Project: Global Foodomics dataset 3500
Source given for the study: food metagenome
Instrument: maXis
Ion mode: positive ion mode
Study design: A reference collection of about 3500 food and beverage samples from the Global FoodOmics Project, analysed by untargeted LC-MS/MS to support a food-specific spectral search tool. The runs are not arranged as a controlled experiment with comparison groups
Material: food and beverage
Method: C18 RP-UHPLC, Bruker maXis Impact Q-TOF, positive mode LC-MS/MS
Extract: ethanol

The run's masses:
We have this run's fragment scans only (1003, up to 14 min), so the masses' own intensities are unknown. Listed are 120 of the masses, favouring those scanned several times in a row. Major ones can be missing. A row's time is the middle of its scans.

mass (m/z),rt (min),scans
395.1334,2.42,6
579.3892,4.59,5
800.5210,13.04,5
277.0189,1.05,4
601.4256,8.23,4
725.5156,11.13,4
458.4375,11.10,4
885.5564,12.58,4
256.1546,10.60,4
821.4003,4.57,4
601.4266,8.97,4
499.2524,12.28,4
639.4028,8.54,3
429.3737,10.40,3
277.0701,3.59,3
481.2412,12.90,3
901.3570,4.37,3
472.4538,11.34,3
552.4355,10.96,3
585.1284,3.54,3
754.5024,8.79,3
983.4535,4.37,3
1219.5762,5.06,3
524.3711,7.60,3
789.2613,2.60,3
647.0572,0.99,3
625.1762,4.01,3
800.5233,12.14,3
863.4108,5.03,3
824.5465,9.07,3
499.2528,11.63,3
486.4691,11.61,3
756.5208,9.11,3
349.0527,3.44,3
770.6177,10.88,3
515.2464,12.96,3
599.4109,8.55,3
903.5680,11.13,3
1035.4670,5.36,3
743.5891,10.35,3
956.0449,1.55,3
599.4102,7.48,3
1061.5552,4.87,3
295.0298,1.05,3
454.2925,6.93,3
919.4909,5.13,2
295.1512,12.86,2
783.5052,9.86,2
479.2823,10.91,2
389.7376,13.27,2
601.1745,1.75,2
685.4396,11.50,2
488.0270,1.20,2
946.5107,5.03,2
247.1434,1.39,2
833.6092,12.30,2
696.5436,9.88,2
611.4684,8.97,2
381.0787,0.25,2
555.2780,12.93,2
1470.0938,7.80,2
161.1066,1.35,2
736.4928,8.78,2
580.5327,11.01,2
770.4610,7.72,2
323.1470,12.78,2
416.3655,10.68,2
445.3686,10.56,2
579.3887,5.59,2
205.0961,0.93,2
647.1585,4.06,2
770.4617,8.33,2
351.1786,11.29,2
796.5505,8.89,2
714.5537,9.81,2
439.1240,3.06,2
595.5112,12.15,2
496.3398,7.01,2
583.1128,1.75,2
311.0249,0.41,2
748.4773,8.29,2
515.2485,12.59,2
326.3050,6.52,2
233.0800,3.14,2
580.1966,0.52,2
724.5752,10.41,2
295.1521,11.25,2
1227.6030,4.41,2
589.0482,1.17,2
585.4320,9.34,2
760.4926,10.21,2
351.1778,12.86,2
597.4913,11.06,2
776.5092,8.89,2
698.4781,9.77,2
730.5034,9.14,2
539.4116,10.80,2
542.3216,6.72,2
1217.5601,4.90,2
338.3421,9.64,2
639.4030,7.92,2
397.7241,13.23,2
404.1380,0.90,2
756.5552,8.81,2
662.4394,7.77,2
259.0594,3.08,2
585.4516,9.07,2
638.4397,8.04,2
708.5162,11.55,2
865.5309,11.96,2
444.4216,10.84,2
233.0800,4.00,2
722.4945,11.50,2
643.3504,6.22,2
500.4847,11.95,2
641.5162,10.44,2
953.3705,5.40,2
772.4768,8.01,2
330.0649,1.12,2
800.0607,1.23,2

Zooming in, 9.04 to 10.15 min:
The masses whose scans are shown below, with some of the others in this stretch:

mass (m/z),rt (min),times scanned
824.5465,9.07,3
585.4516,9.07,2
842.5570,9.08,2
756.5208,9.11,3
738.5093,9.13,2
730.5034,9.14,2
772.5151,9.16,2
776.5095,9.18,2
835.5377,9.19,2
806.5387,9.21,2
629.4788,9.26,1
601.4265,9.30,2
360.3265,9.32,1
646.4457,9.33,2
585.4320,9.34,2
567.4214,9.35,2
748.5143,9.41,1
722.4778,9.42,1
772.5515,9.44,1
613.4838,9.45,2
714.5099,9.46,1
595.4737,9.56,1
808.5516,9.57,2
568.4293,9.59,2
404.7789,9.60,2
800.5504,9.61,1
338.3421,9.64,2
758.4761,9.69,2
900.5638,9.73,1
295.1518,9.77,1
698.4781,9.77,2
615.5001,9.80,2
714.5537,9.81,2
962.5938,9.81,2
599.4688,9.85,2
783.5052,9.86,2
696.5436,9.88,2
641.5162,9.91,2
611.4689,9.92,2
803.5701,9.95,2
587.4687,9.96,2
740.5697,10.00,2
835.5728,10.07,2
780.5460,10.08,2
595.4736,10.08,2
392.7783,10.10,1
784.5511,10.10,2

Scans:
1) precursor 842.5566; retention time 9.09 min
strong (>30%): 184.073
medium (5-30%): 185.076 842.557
Best ion formula, uncertain: C45H81NO11P+. Estimated probability 0.58.
Peaks: 184.073 C5H15NO4P+ | 842.557 C45H81NO11P+ (precursor)

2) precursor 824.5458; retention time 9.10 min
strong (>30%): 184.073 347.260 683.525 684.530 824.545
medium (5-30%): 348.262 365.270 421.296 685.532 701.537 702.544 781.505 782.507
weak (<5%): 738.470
Best ion formula, uncertain: C45H79NO10P+. Estimated probability 0.53.
Peaks: 683.525 C43H71O6+ | 684.530 C39H75NO6P+ | 701.537 C43H73O7+ | 738.470 C40H69NO9P+ | 781.505 C43H74O10P+ | 824.545 C45H79NO10P+ (precursor)

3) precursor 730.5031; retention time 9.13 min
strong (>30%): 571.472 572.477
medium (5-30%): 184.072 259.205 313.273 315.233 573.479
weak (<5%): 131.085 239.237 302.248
Best ion formula, uncertain: C39H73NO9P+. Estimated probability 0.65.
Peaks: 131.085 C10H11+ | 184.072 C5H15NO4P+ | 239.237 C16H31O+ | 259.205 C18H27O+ | 302.248 C20H32NO+ | 313.273 C19H37O3+ | 315.233 C21H31O2+ | 571.472 C37H63O4+

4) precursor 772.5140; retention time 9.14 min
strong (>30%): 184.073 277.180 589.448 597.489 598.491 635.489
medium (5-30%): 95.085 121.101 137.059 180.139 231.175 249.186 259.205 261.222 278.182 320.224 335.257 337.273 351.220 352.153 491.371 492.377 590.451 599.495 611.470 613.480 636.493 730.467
Best ion formula, uncertain: C41H75NO10P+. Estimated probability 0.82. Likely class: Glycerophospholipids. This scan alone may not settle the call.
Peaks: 95.085 C7H11+ | 121.101 C9H13+ | 137.059 C8H9O2+ | 180.139 C11H18NO+ | 184.073 C5H15NO4P+ | 231.175 C16H23O+ | 249.186 C16H25O2+ | 259.205 C18H27O+ | 261.222 C18H29O+ | 277.180 C17H25O3+ | 320.224 C19H30NO3+ | 335.257 C21H35O3+ | 337.273 C21H37O3+ | 491.371 C30H51O5+ | 492.377 C26H55NO5P+ | 635.489 C38H67O7+ | 730.467 C38H69NO10P+

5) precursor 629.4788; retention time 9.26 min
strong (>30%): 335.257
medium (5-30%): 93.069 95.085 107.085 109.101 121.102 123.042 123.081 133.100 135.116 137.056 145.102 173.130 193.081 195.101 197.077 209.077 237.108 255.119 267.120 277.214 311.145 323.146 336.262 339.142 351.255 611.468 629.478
Best ion formula, uncertain: C39H65O6+. Estimated probability 0.57.
Peaks: 93.069 C7H9+ | 95.085 C7H11+ | 107.085 C8H11+ | 109.101 C8H13+ | 121.102 C9H13+ | 123.081 C8H11O+ | 133.100 C10H13+ | 135.116 C10H15+ | 145.102 C11H13+ | 173.130 C13H17+ | 195.101 C11H15O3+ | 267.120 C14H19O5+ | 277.214 C18H29O2+ | 311.145 C16H23O6+ | 323.146 C17H23O6+ | 335.257 C21H35O3+ | 351.255 C21H35O4+ | 611.468 C39H63O5+ | 629.478 C39H65O6+ (precursor)

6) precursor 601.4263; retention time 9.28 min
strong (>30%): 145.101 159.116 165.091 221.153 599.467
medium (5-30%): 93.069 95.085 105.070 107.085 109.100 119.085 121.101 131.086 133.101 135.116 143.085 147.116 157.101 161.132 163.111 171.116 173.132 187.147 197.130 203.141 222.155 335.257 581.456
Ion formula C40H57O4+; adduct and structure open. Estimated probability 0.98. Likely class: Prenol lipids.
Peaks: 93.069 C7H9+ | 95.085 C7H11+ | 105.070 C8H9+ | 107.085 C8H11+ | 109.100 C8H13+ | 119.085 C9H11+ | 121.101 C9H13+ | 131.086 C10H11+ | 133.101 C10H13+ | 135.116 C10H15+ | 143.085 C11H11+ | 145.101 C11H13+ | 147.116 C11H15+ | 157.101 C12H13+ | 159.116 C12H15+ | 161.132 C12H17+ | 163.111 C11H15O+ | 165.091 C10H13O2+ | 171.116 C13H15+ | 173.132 C13H17+ | 187.147 C14H19+ | 197.130 C15H17+ | 203.141 C14H19O+ | 221.153 C14H21O2+ | 335.257 C21H35O3+

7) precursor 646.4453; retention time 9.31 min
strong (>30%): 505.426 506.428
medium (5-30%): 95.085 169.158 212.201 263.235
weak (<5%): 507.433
[M+H]+ of PE 29:2, C34H64NO8P (rule-based lipid annotation).
Peaks: 95.085 C7H11+ | 169.158 C11H21O+ | 212.201 C13H26NO+ | 263.235 C18H31O+ | 505.426 C32H57O4+

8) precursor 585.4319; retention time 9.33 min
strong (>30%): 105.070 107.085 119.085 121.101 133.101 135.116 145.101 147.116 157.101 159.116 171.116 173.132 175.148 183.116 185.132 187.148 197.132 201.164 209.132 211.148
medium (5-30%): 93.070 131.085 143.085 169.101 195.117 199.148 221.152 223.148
[M+H]+ of Antheraxanthin (C40H56O3); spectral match. CC(C=CC=C(C)C=CC1=C(C)CC(O)CC1(C)C)=CC=CC=C(C)C=CC=C(C)C=CC12OC1(C)CC(O)CC2(C)C. Class: Lipids and lipid-like molecules / Prenol lipids.
Peaks: 93.070 C7H9+ | 105.070 C8H9+ | 107.085 C8H11+ | 119.085 C9H11+ | 121.101 C9H13+ | 131.085 C10H11+ | 133.101 C10H13+ | 135.116 C10H15+ | 143.085 C11H11+ | 145.101 C11H13+ | 147.116 C11H15+ | 157.101 C12H13+ | 159.116 C12H15+ | 169.101 C13H13+ | 171.116 C13H15+ | 173.132 C13H17+ | 175.148 C13H19+ | 183.116 C14H15+ | 185.132 C14H17+ | 187.148 C14H19+ | 195.117 C15H15+ | 197.132 C15H17+ | 199.148 C15H19+ | 201.164 C15H21+ | 209.132 C16H17+ | 211.148 C16H19+ | 221.152 C14H21O2+ from *C=C(C)C=CC12OC1(C)CC(O)CC2(C)C | 223.148 C17H19+

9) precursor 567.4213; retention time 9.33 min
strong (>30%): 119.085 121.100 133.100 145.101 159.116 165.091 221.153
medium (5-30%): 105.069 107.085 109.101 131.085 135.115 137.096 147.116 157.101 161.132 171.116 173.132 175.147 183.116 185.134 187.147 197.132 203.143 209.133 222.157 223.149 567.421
Ion formula C40H55O2+; adduct and structure open. Estimated probability 0.93. Likely class: Prenol lipids.
Peaks: 105.069 C8H9+ | 107.085 C8H11+ | 109.101 C8H13+ | 119.085 C9H11+ | 121.100 C9H13+ | 131.085 C10H11+ | 133.100 C10H13+ | 135.115 C10H15+ | 137.096 C9H13O+ | 145.101 C11H13+ | 147.116 C11H15+ | 157.101 C12H13+ | 159.116 C12H15+ | 161.132 C12H17+ | 165.091 C10H13O2+ | 171.116 C13H15+ | 173.132 C13H17+ | 175.147 C13H19+ | 183.116 C14H15+ | 185.134 C14H17+ | 187.147 C14H19+ | 197.132 C15H17+ | 203.143 C14H19O+ | 209.133 C16H17+ | 221.153 C14H21O2+ | 223.149 C17H19+ | 567.421 C40H55O2+ (precursor)

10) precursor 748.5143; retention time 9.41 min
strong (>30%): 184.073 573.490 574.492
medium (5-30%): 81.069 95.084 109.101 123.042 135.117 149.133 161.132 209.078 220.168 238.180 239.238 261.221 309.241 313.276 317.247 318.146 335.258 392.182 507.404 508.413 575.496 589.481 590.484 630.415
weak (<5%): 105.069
C39H75NO10P+; most likely C39H74NO10P as [M+H]+. No structure assigned. Estimated probability 0.76. Likely class: Glycerophospholipids.
Peaks: 81.069 C6H9+ | 95.084 C7H11+ | 105.069 C8H9+ | 109.101 C8H13+ | 135.117 C10H15+ | 149.133 C11H17+ | 161.132 C12H17+ | 184.073 C5H15NO4P+ | 209.078 C11H13O4+ | 220.168 C14H22NO+ | 238.180 C14H24NO2+ | 239.238 C16H31O+ | 261.221 C18H29O+ | 309.241 C19H33O3+ | 317.247 C21H33O2+ | 335.258 C21H35O3+ | 507.404 C31H55O5+ | 508.413 C27H59NO5P+ | 573.490 C37H65O4+ | 589.481 C37H65O5+

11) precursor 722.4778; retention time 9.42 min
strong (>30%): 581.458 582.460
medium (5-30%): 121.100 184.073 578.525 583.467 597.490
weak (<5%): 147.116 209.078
Ion formula C40H69NO8P+; adduct and structure open. Estimated probability 1.00. Likely class: Glycerophospholipids.
Peaks: 121.100 C9H13+ | 147.116 C11H15+ | 184.073 C5H15NO4P+ | 581.458 C38H61O4+ | 597.490 C39H65O4+

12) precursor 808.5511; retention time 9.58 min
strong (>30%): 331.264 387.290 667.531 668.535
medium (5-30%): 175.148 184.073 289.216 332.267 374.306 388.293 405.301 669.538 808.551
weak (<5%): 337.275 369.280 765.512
Best ion formula, uncertain: C45H79NO9P+. Estimated probability 0.83.
Peaks: 175.148 C13H19+ | 289.216 C19H29O2+ | 331.264 C22H35O2+ | 369.280 C25H37O2+ | 374.306 C24H40NO2+ | 405.301 C25H41O4+ | 667.531 C43H71O5+ | 668.535 C39H75NO5P+ | 808.551 C45H79NO9P+ (precursor)

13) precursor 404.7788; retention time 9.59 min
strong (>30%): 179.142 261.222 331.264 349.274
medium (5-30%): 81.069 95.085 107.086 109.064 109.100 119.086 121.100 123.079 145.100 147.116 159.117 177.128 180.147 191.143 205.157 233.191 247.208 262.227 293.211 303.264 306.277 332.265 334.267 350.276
Fragments with one fitting formula: 159.117 C12H15+, 147.116 C11H15+, 119.086 C9H11+, 107.086 C8H11+, 95.085 C7H11+.

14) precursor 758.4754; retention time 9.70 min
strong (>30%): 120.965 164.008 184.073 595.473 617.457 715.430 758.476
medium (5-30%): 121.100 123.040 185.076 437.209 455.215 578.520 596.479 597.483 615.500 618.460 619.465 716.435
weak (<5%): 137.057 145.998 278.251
Ion formula C41H70NNaO8P+; adduct and structure open. Estimated probability 0.92. Likely class: Glycerophospholipids.
Peaks: 123.040 C5H8NaO2+ | 137.057 C6H10NaO2+ | 164.008 C2H8NNaO4P+ | 578.520 C38H69NNaO+ | 715.430 C39H65NaO8P+ | 758.476 C41H70NNaO8P+ (precursor)

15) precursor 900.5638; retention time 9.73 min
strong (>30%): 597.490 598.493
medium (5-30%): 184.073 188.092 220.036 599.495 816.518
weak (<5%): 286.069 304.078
C47H83NO13P+; most likely C47H82NO13P as [M+H]+. No structure assigned. Estimated probability 0.98. Likely class: Glycerophospholipids.
Peaks: 188.092 C8H14NO4+ | 220.036 C7H11NO5P+ | 597.490 C39H65O4+

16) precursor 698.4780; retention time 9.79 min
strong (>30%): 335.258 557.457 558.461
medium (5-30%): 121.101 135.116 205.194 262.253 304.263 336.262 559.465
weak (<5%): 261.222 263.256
Fragments are those of a phosphatidylethanolamine. Mass fits PE 33:4, C38H68NO8P, as [M+H]+.
Peaks: 121.101 C9H13+ | 135.116 C10H15+ | 205.194 C15H25+ | 261.222 C18H29O+ | 262.253 C18H32N+ | 304.263 C20H34NO+ | 335.258 C21H35O3+ | 557.457 C36H61O4+

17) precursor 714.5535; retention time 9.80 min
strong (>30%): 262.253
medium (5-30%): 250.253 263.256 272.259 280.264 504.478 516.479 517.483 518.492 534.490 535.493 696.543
A weak lead: HexCer 34:2;O3, C40H75NO9, [M+H]+. Estimated probability 0.53.
Peaks: 250.253 C17H32N+ | 262.253 C18H32N+ | 272.259 C16H34NO2+ | 280.264 C18H34NO+ | 504.478 C33H62NO2+ | 516.479 C34H62NO2+ | 518.492 C34H64NO2+ | 534.490 C34H64NO3+ | 696.543 C40H74NO8+

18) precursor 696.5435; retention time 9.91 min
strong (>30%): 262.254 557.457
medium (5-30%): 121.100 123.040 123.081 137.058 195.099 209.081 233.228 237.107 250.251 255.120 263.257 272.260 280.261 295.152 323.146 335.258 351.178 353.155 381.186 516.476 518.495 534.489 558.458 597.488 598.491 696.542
Comes out with scan 17, and the two masses fit one molecule, C40H75NO9, as [M+H]+ there and [M+H-H2O]+ here. Without that clue: A weak lead: HexCer 34:3;O2, C40H73NO8, [M+H]+. Estimated probability 0.53.
Peaks: 121.100 C9H13+ | 123.081 C8H11O+ | 137.058 C8H9O2+ | 209.081 C11H13O4+ | 250.251 C17H32N+ | 255.120 C13H19O5+ | 262.254 C18H32N+ | 280.261 C18H34NO+ | 295.152 C16H23O5+ | 323.146 C17H23O6+ | 335.258 C21H35O3+ | 351.178 C19H27O6+ | 516.476 C34H62NO2+ | 518.495 C34H64NO2+ | 534.489 C34H64NO3+ | 597.488 C39H65O4+ | 696.542 C40H74NO8+ (precursor)

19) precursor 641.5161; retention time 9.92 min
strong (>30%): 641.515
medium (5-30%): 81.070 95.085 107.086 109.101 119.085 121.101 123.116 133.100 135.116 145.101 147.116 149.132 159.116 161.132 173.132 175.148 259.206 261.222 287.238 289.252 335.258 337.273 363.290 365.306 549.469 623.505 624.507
C41H69O5+; most likely C41H68O5 as [M+H]+. No structure assigned. Estimated probability 0.99. Likely class: Glycerolipids.
Peaks: 81.070 C6H9+ | 95.085 C7H11+ | 107.086 C8H11+ | 109.101 C8H13+ | 119.085 C9H11+ | 121.101 C9H13+ | 123.116 C9H15+ | 133.100 C10H13+ | 135.116 C10H15+ | 145.101 C11H13+ | 147.116 C11H15+ | 149.132 C11H17+ | 159.116 C12H15+ | 161.132 C12H17+ | 173.132 C13H17+ | 175.148 C13H19+ | 259.206 C18H27O+ | 261.222 C18H29O+ | 287.238 C20H31O+ | 289.252 C20H33O+ | 335.258 C21H35O3+ | 337.273 C21H37O3+ | 363.290 C23H39O3+ | 365.306 C23H41O3+ | 549.469 C38H61O2+ | 623.505 C41H67O4+ | 641.515 C41H69O5+ (precursor)

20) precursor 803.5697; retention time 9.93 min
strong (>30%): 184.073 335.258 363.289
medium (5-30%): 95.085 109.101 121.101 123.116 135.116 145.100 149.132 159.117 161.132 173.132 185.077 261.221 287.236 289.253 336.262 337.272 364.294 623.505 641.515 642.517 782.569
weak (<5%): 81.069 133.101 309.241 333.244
Neutral losses: C6H10O5 to 641.515. Fragments with one fitting formula: 159.117 C12H15+, 149.132 C11H17+, 109.101 C8H13+.

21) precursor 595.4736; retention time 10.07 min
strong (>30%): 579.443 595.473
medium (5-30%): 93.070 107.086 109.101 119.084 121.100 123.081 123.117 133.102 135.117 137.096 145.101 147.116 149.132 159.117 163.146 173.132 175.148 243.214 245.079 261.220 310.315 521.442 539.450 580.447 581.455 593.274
Best ion formula, uncertain: C39H63O4+. Estimated probability 0.53.
Peaks: 93.070 C7H9+ | 107.086 C8H11+ | 109.101 C8H13+ | 119.084 C9H11+ | 121.100 C9H13+ | 123.081 C8H11O+ | 123.117 C9H15+ | 133.102 C10H13+ | 135.117 C10H15+ | 137.096 C9H13O+ | 145.101 C11H13+ | 147.116 C11H15+ | 149.132 C11H17+ | 159.117 C12H15+ | 163.146 C12H19+ | 173.132 C13H17+ | 175.148 C13H19+ | 245.079 C14H13O4+ | 261.220 C18H29O+ | 579.443 C38H59O4+ | 581.455 C38H61O4+ | 595.473 C39H63O4+ (precursor)

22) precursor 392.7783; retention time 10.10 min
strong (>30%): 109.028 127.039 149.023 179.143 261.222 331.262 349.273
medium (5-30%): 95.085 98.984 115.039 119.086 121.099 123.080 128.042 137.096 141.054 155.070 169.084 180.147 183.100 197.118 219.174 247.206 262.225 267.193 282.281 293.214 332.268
Fragments with one fitting formula: 119.086 C9H11+, 115.039 C5H7O3+, 95.085 C7H11+.

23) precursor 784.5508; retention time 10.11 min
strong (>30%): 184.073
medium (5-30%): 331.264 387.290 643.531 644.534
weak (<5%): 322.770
Ion formula C43H79NO9P+; adduct and structure open. Estimated probability 0.91. Likely class: Glycerophospholipids.
Peaks: 184.073 C5H15NO4P+ | 331.264 C22H35O2+ | 387.290 C25H39O3+ | 643.531 C41H71O5+

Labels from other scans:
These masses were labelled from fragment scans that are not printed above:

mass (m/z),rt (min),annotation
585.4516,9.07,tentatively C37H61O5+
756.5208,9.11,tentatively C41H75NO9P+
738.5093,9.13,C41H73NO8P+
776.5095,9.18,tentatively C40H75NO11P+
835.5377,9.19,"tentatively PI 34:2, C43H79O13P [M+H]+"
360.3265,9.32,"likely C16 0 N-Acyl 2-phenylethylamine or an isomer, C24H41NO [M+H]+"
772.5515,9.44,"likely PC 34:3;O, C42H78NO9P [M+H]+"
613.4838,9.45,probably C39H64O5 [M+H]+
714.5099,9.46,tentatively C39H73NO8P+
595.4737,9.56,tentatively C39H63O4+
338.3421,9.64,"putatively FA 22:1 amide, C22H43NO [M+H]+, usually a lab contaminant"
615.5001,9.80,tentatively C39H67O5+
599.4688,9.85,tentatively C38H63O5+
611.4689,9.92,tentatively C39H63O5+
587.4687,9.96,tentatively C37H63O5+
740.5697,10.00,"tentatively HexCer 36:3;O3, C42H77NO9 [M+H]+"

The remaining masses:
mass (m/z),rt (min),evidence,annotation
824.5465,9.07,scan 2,tentatively C45H79NO10P+
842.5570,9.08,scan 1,tentatively C45H81NO11P+
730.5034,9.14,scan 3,tentatively C39H73NO9P+
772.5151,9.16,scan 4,tentatively C41H75NO10P+
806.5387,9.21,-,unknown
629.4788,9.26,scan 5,tentatively C39H65O6+
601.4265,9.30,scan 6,C40H57O4+
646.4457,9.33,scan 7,"PE 29:2, C34H64NO8P [M+H]+"
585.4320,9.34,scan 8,"putatively Antheraxanthin, C40H56O3 [M+H]+"
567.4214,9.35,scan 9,C40H55O2+
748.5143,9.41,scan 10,probably C39H74NO10P [M+H]+
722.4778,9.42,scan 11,C40H69NO8P+
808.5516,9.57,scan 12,tentatively C45H79NO9P+
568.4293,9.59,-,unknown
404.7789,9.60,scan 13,unknown
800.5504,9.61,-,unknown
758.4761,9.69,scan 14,C41H70NNaO8P+
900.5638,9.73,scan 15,probably C47H82NO13P [M+H]+
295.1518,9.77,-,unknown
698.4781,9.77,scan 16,"PE 33:4, C38H68NO8P [M+H]+"
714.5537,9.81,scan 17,"tentatively HexCer 34:2;O3, C40H75NO9 [M+H]+"
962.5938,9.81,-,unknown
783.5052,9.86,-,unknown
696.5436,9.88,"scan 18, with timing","tentatively HexCer 34:3;O2, C40H73NO8 [M+H]+, though it may just be [M+H-H2O]+ of the molecule that gives 714.5537 (tentatively HexCer 34:2;O3)"
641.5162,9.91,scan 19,probably C41H68O5 [M+H]+
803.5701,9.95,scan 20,unknown
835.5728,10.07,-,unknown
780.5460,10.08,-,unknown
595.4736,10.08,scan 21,tentatively C39H63O4+
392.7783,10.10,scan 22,unknown
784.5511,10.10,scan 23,C43H79NO9P+